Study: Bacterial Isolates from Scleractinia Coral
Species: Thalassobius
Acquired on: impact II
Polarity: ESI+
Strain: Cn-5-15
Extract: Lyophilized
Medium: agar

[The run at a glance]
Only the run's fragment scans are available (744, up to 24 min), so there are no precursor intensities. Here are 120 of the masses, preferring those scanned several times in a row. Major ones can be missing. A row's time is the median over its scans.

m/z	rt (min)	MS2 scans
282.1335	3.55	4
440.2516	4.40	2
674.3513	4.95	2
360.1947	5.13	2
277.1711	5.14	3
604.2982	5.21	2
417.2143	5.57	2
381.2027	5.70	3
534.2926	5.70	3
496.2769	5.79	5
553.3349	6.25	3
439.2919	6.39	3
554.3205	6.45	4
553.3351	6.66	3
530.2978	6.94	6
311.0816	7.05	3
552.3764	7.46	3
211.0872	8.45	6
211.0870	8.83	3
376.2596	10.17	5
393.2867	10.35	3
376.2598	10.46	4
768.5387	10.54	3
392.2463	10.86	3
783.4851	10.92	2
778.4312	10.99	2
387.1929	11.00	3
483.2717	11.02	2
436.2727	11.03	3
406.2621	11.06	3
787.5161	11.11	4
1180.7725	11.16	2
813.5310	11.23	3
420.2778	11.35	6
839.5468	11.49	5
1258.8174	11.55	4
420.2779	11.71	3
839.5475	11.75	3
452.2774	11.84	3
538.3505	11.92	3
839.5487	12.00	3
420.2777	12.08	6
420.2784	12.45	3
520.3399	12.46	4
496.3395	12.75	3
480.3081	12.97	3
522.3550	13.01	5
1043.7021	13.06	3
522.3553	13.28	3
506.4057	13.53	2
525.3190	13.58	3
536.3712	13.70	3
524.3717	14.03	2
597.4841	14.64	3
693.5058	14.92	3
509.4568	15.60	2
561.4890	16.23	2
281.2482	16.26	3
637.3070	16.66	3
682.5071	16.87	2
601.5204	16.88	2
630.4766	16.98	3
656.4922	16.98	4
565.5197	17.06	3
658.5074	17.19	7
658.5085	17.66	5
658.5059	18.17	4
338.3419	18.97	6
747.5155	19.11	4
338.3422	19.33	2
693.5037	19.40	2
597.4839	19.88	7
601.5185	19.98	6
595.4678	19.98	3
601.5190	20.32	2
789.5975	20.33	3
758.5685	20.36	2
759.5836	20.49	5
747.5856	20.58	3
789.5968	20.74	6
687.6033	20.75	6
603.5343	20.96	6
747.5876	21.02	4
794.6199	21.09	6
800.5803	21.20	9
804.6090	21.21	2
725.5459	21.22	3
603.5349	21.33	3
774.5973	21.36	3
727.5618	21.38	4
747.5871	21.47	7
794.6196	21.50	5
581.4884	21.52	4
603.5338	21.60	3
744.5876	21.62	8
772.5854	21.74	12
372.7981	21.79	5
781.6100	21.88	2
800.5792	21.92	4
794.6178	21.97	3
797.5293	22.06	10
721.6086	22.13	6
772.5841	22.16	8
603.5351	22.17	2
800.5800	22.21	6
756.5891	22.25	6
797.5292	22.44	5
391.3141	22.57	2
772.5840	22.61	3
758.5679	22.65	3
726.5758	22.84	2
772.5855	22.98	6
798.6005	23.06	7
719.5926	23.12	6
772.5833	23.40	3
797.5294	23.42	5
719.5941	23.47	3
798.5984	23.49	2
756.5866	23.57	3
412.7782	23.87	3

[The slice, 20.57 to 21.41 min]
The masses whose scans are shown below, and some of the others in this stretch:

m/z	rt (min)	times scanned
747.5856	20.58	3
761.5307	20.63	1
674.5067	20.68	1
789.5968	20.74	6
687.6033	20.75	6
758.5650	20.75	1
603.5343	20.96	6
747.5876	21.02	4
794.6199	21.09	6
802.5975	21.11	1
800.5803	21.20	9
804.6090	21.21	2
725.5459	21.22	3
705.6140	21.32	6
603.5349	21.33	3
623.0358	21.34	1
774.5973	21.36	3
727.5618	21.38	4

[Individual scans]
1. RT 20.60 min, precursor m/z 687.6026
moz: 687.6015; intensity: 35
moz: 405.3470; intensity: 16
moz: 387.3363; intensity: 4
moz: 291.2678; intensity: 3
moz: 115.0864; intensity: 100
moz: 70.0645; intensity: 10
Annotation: Ion formula probably C43H79N2O4+. (p = 0.60).
Peaks:
  70.0645 C4H8N+
  115.0864 C5H11N2O+
  387.3363 C25H43N2O+
  405.3470 C25H45N2O2+
  687.6015 C43H79N2O4+ (precursor)

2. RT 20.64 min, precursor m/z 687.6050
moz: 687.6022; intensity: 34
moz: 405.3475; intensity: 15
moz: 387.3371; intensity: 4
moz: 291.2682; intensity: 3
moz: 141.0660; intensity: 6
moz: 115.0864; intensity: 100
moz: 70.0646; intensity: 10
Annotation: Ion formula probably C43H79N2O4+. (p = 0.60).
Peaks:
  70.0646 C4H8N+
  115.0864 C5H11N2O+
  141.0660 C6H9N2O2+
  387.3371 C25H43N2O+
  405.3475 C25H45N2O2+
  687.6022 C43H79N2O4+ (precursor)

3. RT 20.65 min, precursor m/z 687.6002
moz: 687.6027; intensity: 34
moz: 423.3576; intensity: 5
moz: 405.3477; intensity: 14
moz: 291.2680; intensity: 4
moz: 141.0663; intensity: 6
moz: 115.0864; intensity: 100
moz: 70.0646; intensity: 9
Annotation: Ion formula probably C43H79N2O4+. (p = 0.60).
Peaks:
  70.0646 C4H8N+
  115.0864 C5H11N2O+
  141.0663 C6H9N2O2+
  405.3477 C25H45N2O2+
  423.3576 C25H47N2O3+
  687.6027 C43H79N2O4+ (precursor)

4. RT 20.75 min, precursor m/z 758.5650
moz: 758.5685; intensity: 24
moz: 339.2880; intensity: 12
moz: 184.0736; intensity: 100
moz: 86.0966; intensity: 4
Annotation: C42H81NO8P+; most likely C42H80NO8P as [M+H]+. No structure assigned. A better scan would help confirm this. (p = 0.73).
Peaks:
  184.0736 C5H15NO4P+
  339.2880 C21H39O3+
  758.5685 C42H81NO8P+ (precursor)

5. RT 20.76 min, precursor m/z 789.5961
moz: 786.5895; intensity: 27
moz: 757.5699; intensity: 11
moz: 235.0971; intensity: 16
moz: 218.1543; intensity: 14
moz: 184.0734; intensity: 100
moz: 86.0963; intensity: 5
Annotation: Neutral losses: CH4O to 757.5699. By mass alone: 86.0963 C5H12N+.

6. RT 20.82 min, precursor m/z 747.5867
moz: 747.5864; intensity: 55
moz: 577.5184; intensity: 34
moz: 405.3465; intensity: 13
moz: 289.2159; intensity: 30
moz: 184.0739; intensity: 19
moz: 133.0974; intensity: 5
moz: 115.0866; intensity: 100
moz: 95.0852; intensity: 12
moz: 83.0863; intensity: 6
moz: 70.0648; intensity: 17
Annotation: Ion formula probably C42H80N2NaO7+. Another ion of the same compound would help confirm this. (p = 0.67).
Peaks:
  70.0648 C4H8N+
  83.0863 C6H11+
  95.0852 C7H11+
  115.0866 C5H11N2O+
  133.0974 C5H13N2O2+
  289.2159 C19H29O2+
  747.5864 C42H80N2NaO7+ (precursor)

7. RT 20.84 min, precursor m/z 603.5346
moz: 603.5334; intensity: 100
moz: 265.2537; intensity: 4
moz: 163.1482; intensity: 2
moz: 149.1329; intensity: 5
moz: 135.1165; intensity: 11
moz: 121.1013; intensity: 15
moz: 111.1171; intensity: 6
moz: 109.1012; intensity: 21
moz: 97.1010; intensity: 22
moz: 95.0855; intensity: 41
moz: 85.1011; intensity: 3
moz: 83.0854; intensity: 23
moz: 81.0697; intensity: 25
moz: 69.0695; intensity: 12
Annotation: Composition C39H71O4+; not identified further. (p = 1.00).
Peaks:
  69.0695 C5H9+
  81.0697 C6H9+
  83.0854 C6H11+
  85.1011 C6H13+
  95.0855 C7H11+
  97.1010 C7H13+
  109.1012 C8H13+
  111.1171 C8H15+
  121.1013 C9H13+
  135.1165 C10H15+
  149.1329 C11H17+
  163.1482 C12H19+
  265.2537 C18H33O+
  603.5334 C39H71O4+ (precursor)

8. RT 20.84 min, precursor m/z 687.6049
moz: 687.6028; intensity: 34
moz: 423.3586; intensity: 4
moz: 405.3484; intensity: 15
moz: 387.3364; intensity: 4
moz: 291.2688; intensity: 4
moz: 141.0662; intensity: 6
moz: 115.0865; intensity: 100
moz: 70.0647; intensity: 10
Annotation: Ion formula probably C43H79N2O4+. (p = 0.60).
Peaks:
  70.0647 C4H8N+
  115.0865 C5H11N2O+
  141.0662 C6H9N2O2+
  405.3484 C25H45N2O2+
  423.3586 C25H47N2O3+
  687.6028 C43H79N2O4+ (precursor)

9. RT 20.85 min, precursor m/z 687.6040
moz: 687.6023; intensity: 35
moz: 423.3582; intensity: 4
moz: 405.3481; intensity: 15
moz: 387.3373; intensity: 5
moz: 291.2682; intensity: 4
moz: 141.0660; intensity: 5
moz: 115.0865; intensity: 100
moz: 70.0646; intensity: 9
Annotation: Ion formula probably C43H79N2O4+. (p = 0.60).
Peaks:
  70.0646 C4H8N+
  115.0865 C5H11N2O+
  141.0660 C6H9N2O2+
  387.3373 C25H43N2O+
  405.3481 C25H45N2O2+
  423.3582 C25H47N2O3+
  687.6023 C43H79N2O4+ (precursor)

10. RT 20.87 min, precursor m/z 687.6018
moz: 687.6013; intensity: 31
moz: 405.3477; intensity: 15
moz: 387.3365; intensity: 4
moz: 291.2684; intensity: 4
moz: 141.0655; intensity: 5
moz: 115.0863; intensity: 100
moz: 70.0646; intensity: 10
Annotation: Ion formula probably C43H79N2O4+. (p = 0.60).
Peaks:
  70.0646 C4H8N+
  115.0863 C5H11N2O+
  141.0655 C6H9N2O2+
  405.3477 C25H45N2O2+
  687.6013 C43H79N2O4+ (precursor)

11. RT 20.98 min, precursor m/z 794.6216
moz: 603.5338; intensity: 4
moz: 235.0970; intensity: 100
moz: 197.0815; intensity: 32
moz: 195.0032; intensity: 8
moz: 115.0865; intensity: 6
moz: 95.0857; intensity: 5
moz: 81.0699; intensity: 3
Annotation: By mass alone: 115.0865 C5H11N2O+, 95.0857 C7H11+.

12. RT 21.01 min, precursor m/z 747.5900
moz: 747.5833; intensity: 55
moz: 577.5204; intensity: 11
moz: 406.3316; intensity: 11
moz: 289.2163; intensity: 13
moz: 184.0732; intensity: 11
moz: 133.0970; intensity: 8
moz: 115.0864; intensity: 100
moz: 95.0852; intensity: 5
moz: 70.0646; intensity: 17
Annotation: Ion formula probably C42H80N2NaO7+. Another ion of the same compound would help confirm this. (p = 0.76).
Peaks:
  70.0646 C4H8N+
  95.0852 C7H11+
  115.0864 C5H11N2O+
  133.0970 C5H13N2O2+
  289.2163 C19H29O2+
  406.3316 C25H44NO3+
  577.5204 C37H69O4+ loss of C5H11N2NaO3
  747.5833 C42H80N2NaO7+ (precursor)

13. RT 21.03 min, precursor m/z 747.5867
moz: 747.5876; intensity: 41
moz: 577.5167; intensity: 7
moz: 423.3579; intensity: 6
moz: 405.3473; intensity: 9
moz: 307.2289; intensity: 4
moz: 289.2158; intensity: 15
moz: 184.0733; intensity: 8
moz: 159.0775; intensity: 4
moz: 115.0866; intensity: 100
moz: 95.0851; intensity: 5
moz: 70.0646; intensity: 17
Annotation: Ion formula probably C42H80N2NaO7+. Another ion of the same compound would help confirm this. (p = 0.85).
Peaks:
  70.0646 C4H8N+
  95.0851 C7H11+
  115.0866 C5H11N2O+
  289.2158 C19H29O2+
  747.5876 C42H80N2NaO7+ (precursor)

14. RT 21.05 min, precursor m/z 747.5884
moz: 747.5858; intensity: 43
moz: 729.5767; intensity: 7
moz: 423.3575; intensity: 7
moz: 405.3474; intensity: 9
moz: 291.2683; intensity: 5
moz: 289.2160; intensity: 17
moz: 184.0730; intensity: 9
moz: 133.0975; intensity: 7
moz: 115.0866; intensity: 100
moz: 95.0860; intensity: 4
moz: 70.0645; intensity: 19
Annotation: Ion formula probably C42H80N2NaO7+. Another ion of the same compound would help confirm this. (p = 0.66).
Peaks:
  70.0645 C4H8N+
  115.0866 C5H11N2O+
  133.0975 C5H13N2O2+
  289.2160 C19H29O2+
  291.2683 C20H35O+
  729.5767 C42H78N2NaO6+ loss of H2O
  747.5858 C42H80N2NaO7+ (precursor)

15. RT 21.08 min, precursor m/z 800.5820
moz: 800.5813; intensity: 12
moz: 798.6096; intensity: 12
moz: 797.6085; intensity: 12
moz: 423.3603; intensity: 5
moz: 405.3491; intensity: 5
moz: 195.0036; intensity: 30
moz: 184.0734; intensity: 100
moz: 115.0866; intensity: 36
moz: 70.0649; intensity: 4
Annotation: Ion formula probably C44H83NO9P+. (p = 0.73).
Peaks:
  70.0649 C4H8N+
  184.0734 C5H15NO4P+
  405.3491 C23H50O3P+
  800.5813 C44H83NO9P+ (precursor)

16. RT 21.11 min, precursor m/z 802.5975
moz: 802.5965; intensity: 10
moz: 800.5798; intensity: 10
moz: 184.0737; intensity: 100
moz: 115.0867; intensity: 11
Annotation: C44H85NO9P+; most likely C44H84NO9P as [M+H]+. No structure assigned. (p = 0.82).
Peaks:
  184.0737 C5H15NO4P+
  802.5965 C44H85NO9P+ (precursor)

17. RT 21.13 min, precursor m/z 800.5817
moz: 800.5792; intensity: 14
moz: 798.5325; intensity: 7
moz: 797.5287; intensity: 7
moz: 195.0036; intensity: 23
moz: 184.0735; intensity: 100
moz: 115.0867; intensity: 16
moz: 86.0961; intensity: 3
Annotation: Ion formula probably C44H83NO9P+. (p = 0.73).
Peaks:
  184.0735 C5H15NO4P+
  800.5792 C44H83NO9P+ (precursor)

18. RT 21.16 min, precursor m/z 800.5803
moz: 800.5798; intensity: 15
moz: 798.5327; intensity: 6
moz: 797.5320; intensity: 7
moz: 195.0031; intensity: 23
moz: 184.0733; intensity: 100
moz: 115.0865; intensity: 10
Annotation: Ion formula probably C44H83NO9P+. (p = 0.73).
Peaks:
  184.0733 C5H15NO4P+
  800.5798 C44H83NO9P+ (precursor)

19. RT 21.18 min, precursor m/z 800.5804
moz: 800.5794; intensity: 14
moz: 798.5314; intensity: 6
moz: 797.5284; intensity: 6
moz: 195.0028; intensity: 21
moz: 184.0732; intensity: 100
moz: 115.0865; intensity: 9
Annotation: Ion formula probably C44H83NO9P+. (p = 0.73).
Peaks:
  184.0732 C5H15NO4P+
  800.5794 C44H83NO9P+ (precursor)

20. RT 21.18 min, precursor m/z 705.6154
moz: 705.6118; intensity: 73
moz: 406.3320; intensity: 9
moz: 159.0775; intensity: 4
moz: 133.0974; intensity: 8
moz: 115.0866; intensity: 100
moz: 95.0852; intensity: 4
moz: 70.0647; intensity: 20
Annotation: C43H81N2O5+; most likely C43H80N2O5 as [M+H]+. No structure assigned. (p = 0.99).
Chance of each structure for C43H80N2O5 [M+H]+:
  CCCCCCCCC=CCCCCCCCC(=O)OC(C=CCCCCCCCC)CCCCCCCCC(=O)NC(CCCN)C(=O)O: 0.17
  CCCCCCCCC=CCCCCCCCC(=O)OC(CCCCCCCC=CCCCCCCCC)CC(=O)NC(CCCN)C(=O)O (in silico): 0.08
  CCCCCCC=CCC=CCCCCCCCCCC(=O)OC(CCCCCCCC)CCCCCCCC(=O)NC(CCCN)C(=O)O: 0.04
  other: 0.71
Peaks:
  70.0647 C4H8N+
  115.0866 C5H11N2O+
  133.0974 C5H13N2O2+
  406.3320 C25H44NO3+
  705.6118 C43H81N2O5+ (precursor)

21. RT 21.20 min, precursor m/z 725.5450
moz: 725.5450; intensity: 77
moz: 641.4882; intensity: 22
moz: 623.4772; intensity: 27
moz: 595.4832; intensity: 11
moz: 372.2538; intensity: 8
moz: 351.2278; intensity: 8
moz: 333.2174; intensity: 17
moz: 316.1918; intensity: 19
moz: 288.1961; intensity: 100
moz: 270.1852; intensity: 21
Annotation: Candidate ion formulas, none certain: C44H73N2O6+ 0.10.

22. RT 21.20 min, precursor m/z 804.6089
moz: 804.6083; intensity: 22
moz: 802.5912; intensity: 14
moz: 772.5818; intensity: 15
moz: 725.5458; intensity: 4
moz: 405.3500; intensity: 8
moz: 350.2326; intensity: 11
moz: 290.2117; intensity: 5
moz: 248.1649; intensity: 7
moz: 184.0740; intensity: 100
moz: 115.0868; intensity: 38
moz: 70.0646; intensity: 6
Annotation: Neutral losses: CH4O to 772.5818. By mass alone: 115.0868 C5H11N2O+, 70.0646 C4H8N+.

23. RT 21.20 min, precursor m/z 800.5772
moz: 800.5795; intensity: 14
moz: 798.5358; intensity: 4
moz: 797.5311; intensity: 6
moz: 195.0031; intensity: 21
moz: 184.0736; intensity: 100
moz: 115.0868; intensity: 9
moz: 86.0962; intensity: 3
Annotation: Ion formula probably C44H83NO9P+. (p = 0.73).
Peaks:
  184.0736 C5H15NO4P+
  800.5795 C44H83NO9P+ (precursor)

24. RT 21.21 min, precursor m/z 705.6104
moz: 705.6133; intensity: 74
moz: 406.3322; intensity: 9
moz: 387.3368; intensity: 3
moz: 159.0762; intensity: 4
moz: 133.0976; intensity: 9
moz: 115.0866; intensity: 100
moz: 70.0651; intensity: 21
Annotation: C43H81N2O5+; most likely C43H80N2O5 as [M+H]+. No structure assigned. (p = 0.99).
Chance of each structure for C43H80N2O5 [M+H]+:
  CCCCCCCCC=CCCCCCCCC(=O)OC(C=CCCCCCCCC)CCCCCCCCC(=O)NC(CCCN)C(=O)O: 0.17
  CCCCCCCCC=CCCCCCCCC(=O)OC(CCCCCCCC=CCCCCCCCC)CC(=O)NC(CCCN)C(=O)O (in silico): 0.08
  CCCCCCC=CCC=CCCCCCCCCCC(=O)OC(CCCCCCCC)CCCCCCCC(=O)NC(CCCN)C(=O)O: 0.04
  other: 0.71
Peaks:
  70.0651 C4H8N+
  115.0866 C5H11N2O+
  133.0976 C5H13N2O2+
  159.0762 C6H11N2O3+
  406.3322 C25H44NO3+
  705.6133 C43H81N2O5+ (precursor)

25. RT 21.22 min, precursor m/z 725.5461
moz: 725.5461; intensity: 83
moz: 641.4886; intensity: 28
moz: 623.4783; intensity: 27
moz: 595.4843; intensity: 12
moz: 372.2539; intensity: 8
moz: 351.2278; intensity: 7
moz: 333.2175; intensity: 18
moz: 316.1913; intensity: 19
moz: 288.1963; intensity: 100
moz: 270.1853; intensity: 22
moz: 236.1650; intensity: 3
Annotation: Candidate ion formulas, none certain: C44H73N2O6+ 0.21.

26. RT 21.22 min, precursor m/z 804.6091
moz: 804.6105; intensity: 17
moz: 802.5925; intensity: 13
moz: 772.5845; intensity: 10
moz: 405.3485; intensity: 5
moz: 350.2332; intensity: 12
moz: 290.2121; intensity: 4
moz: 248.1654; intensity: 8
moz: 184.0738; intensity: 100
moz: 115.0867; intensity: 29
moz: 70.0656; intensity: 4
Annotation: Neutral losses: CH4O to 772.5845. By mass alone: 115.0867 C5H11N2O+.

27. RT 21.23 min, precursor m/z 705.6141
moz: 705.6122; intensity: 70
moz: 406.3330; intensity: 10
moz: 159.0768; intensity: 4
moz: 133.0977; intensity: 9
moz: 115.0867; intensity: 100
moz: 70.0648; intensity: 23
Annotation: C43H81N2O5+; most likely C43H80N2O5 as [M+H]+. No structure assigned. (p = 0.99).
Chance of each structure for C43H80N2O5 [M+H]+:
  CCCCCCCCC=CCCCCCCCC(=O)OC(C=CCCCCCCCC)CCCCCCCCC(=O)NC(CCCN)C(=O)O: 0.17
  CCCCCCCCC=CCCCCCCCC(=O)OC(CCCCCCCC=CCCCCCCCC)CC(=O)NC(CCCN)C(=O)O (in silico): 0.08
  CCCCCCC=CCC=CCCCCCCCCCC(=O)OC(CCCCCCCC)CCCCCCCC(=O)NC(CCCN)C(=O)O: 0.04
  other: 0.71
Peaks:
  70.0648 C4H8N+
  115.0867 C5H11N2O+
  133.0977 C5H13N2O2+
  406.3330 C25H44NO3+
  705.6122 C43H81N2O5+ (precursor)

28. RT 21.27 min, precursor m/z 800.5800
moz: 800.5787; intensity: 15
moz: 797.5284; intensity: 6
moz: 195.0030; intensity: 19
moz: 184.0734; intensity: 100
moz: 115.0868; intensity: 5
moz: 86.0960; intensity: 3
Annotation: Ion formula probably C44H83NO9P+. (p = 0.73).
Peaks:
  184.0734 C5H15NO4P+
  800.5787 C44H83NO9P+ (precursor)

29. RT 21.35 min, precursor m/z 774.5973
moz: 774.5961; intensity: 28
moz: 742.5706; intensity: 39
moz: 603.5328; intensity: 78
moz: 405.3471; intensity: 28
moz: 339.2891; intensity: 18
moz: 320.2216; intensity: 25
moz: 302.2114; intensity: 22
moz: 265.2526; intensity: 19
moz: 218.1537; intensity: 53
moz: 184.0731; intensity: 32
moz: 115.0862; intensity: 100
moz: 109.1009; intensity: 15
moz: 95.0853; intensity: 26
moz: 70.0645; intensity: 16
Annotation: Neutral losses: CH4O to 742.5706. By mass alone: 115.0862 C5H11N2O+, 109.1009 C8H13+, 95.0853 C7H11+, 70.0645 C4H8N+. Often a marker: 70.0645 (proline immonium); isomers are possible.

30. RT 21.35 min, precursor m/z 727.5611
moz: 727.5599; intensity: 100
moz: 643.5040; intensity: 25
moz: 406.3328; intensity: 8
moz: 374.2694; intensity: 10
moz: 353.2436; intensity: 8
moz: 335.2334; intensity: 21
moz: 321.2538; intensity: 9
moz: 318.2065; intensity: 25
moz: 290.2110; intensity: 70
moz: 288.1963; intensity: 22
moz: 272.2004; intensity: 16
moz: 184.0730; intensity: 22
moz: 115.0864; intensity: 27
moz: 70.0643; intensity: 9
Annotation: By mass alone: 115.0864 C5H11N2O+, 70.0643 C4H8N+. Candidate ion formulas, none certain: C44H75N2O6+ 0.20.

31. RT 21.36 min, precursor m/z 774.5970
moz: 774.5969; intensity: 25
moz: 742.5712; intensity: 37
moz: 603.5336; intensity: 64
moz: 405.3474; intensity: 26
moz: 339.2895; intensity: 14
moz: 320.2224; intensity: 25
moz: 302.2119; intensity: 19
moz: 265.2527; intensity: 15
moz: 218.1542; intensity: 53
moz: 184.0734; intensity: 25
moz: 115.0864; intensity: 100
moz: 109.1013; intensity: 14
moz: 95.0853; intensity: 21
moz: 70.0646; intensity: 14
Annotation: Neutral losses: CH4O to 742.5712. By mass alone: 115.0864 C5H11N2O+, 109.1013 C8H13+, 95.0853 C7H11+, 70.0646 C4H8N+.

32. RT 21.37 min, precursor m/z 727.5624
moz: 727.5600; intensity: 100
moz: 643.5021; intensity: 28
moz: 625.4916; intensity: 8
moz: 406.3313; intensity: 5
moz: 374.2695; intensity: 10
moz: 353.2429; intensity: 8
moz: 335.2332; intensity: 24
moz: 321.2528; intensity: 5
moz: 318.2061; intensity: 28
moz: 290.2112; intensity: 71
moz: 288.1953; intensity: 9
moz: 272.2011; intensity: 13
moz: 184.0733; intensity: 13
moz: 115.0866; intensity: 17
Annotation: By mass alone: 115.0866 C5H11N2O+. Candidate ion formulas, none certain: C44H75N2O6+ 0.21.

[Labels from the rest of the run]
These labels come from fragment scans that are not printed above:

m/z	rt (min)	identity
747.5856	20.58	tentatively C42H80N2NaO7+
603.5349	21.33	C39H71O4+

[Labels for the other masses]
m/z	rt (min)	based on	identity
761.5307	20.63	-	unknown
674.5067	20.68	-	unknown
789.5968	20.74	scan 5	unknown
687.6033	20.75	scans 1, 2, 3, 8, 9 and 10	tentatively C43H79N2O4+
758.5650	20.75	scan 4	probably C42H80NO8P [M+H]+
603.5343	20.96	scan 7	C39H71O4+
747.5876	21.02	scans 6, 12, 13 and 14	tentatively C42H80N2NaO7+
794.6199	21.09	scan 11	unknown
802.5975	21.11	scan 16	probably C44H84NO9P [M+H]+
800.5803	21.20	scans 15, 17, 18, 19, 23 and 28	tentatively C44H83NO9P+
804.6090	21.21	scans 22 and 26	unknown
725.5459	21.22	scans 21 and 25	unknown
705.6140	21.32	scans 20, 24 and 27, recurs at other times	probably C43H80N2O5 [M+H]+ (perhaps background, or a peak's tail)
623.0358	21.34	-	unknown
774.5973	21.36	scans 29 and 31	unknown
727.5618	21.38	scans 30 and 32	unknown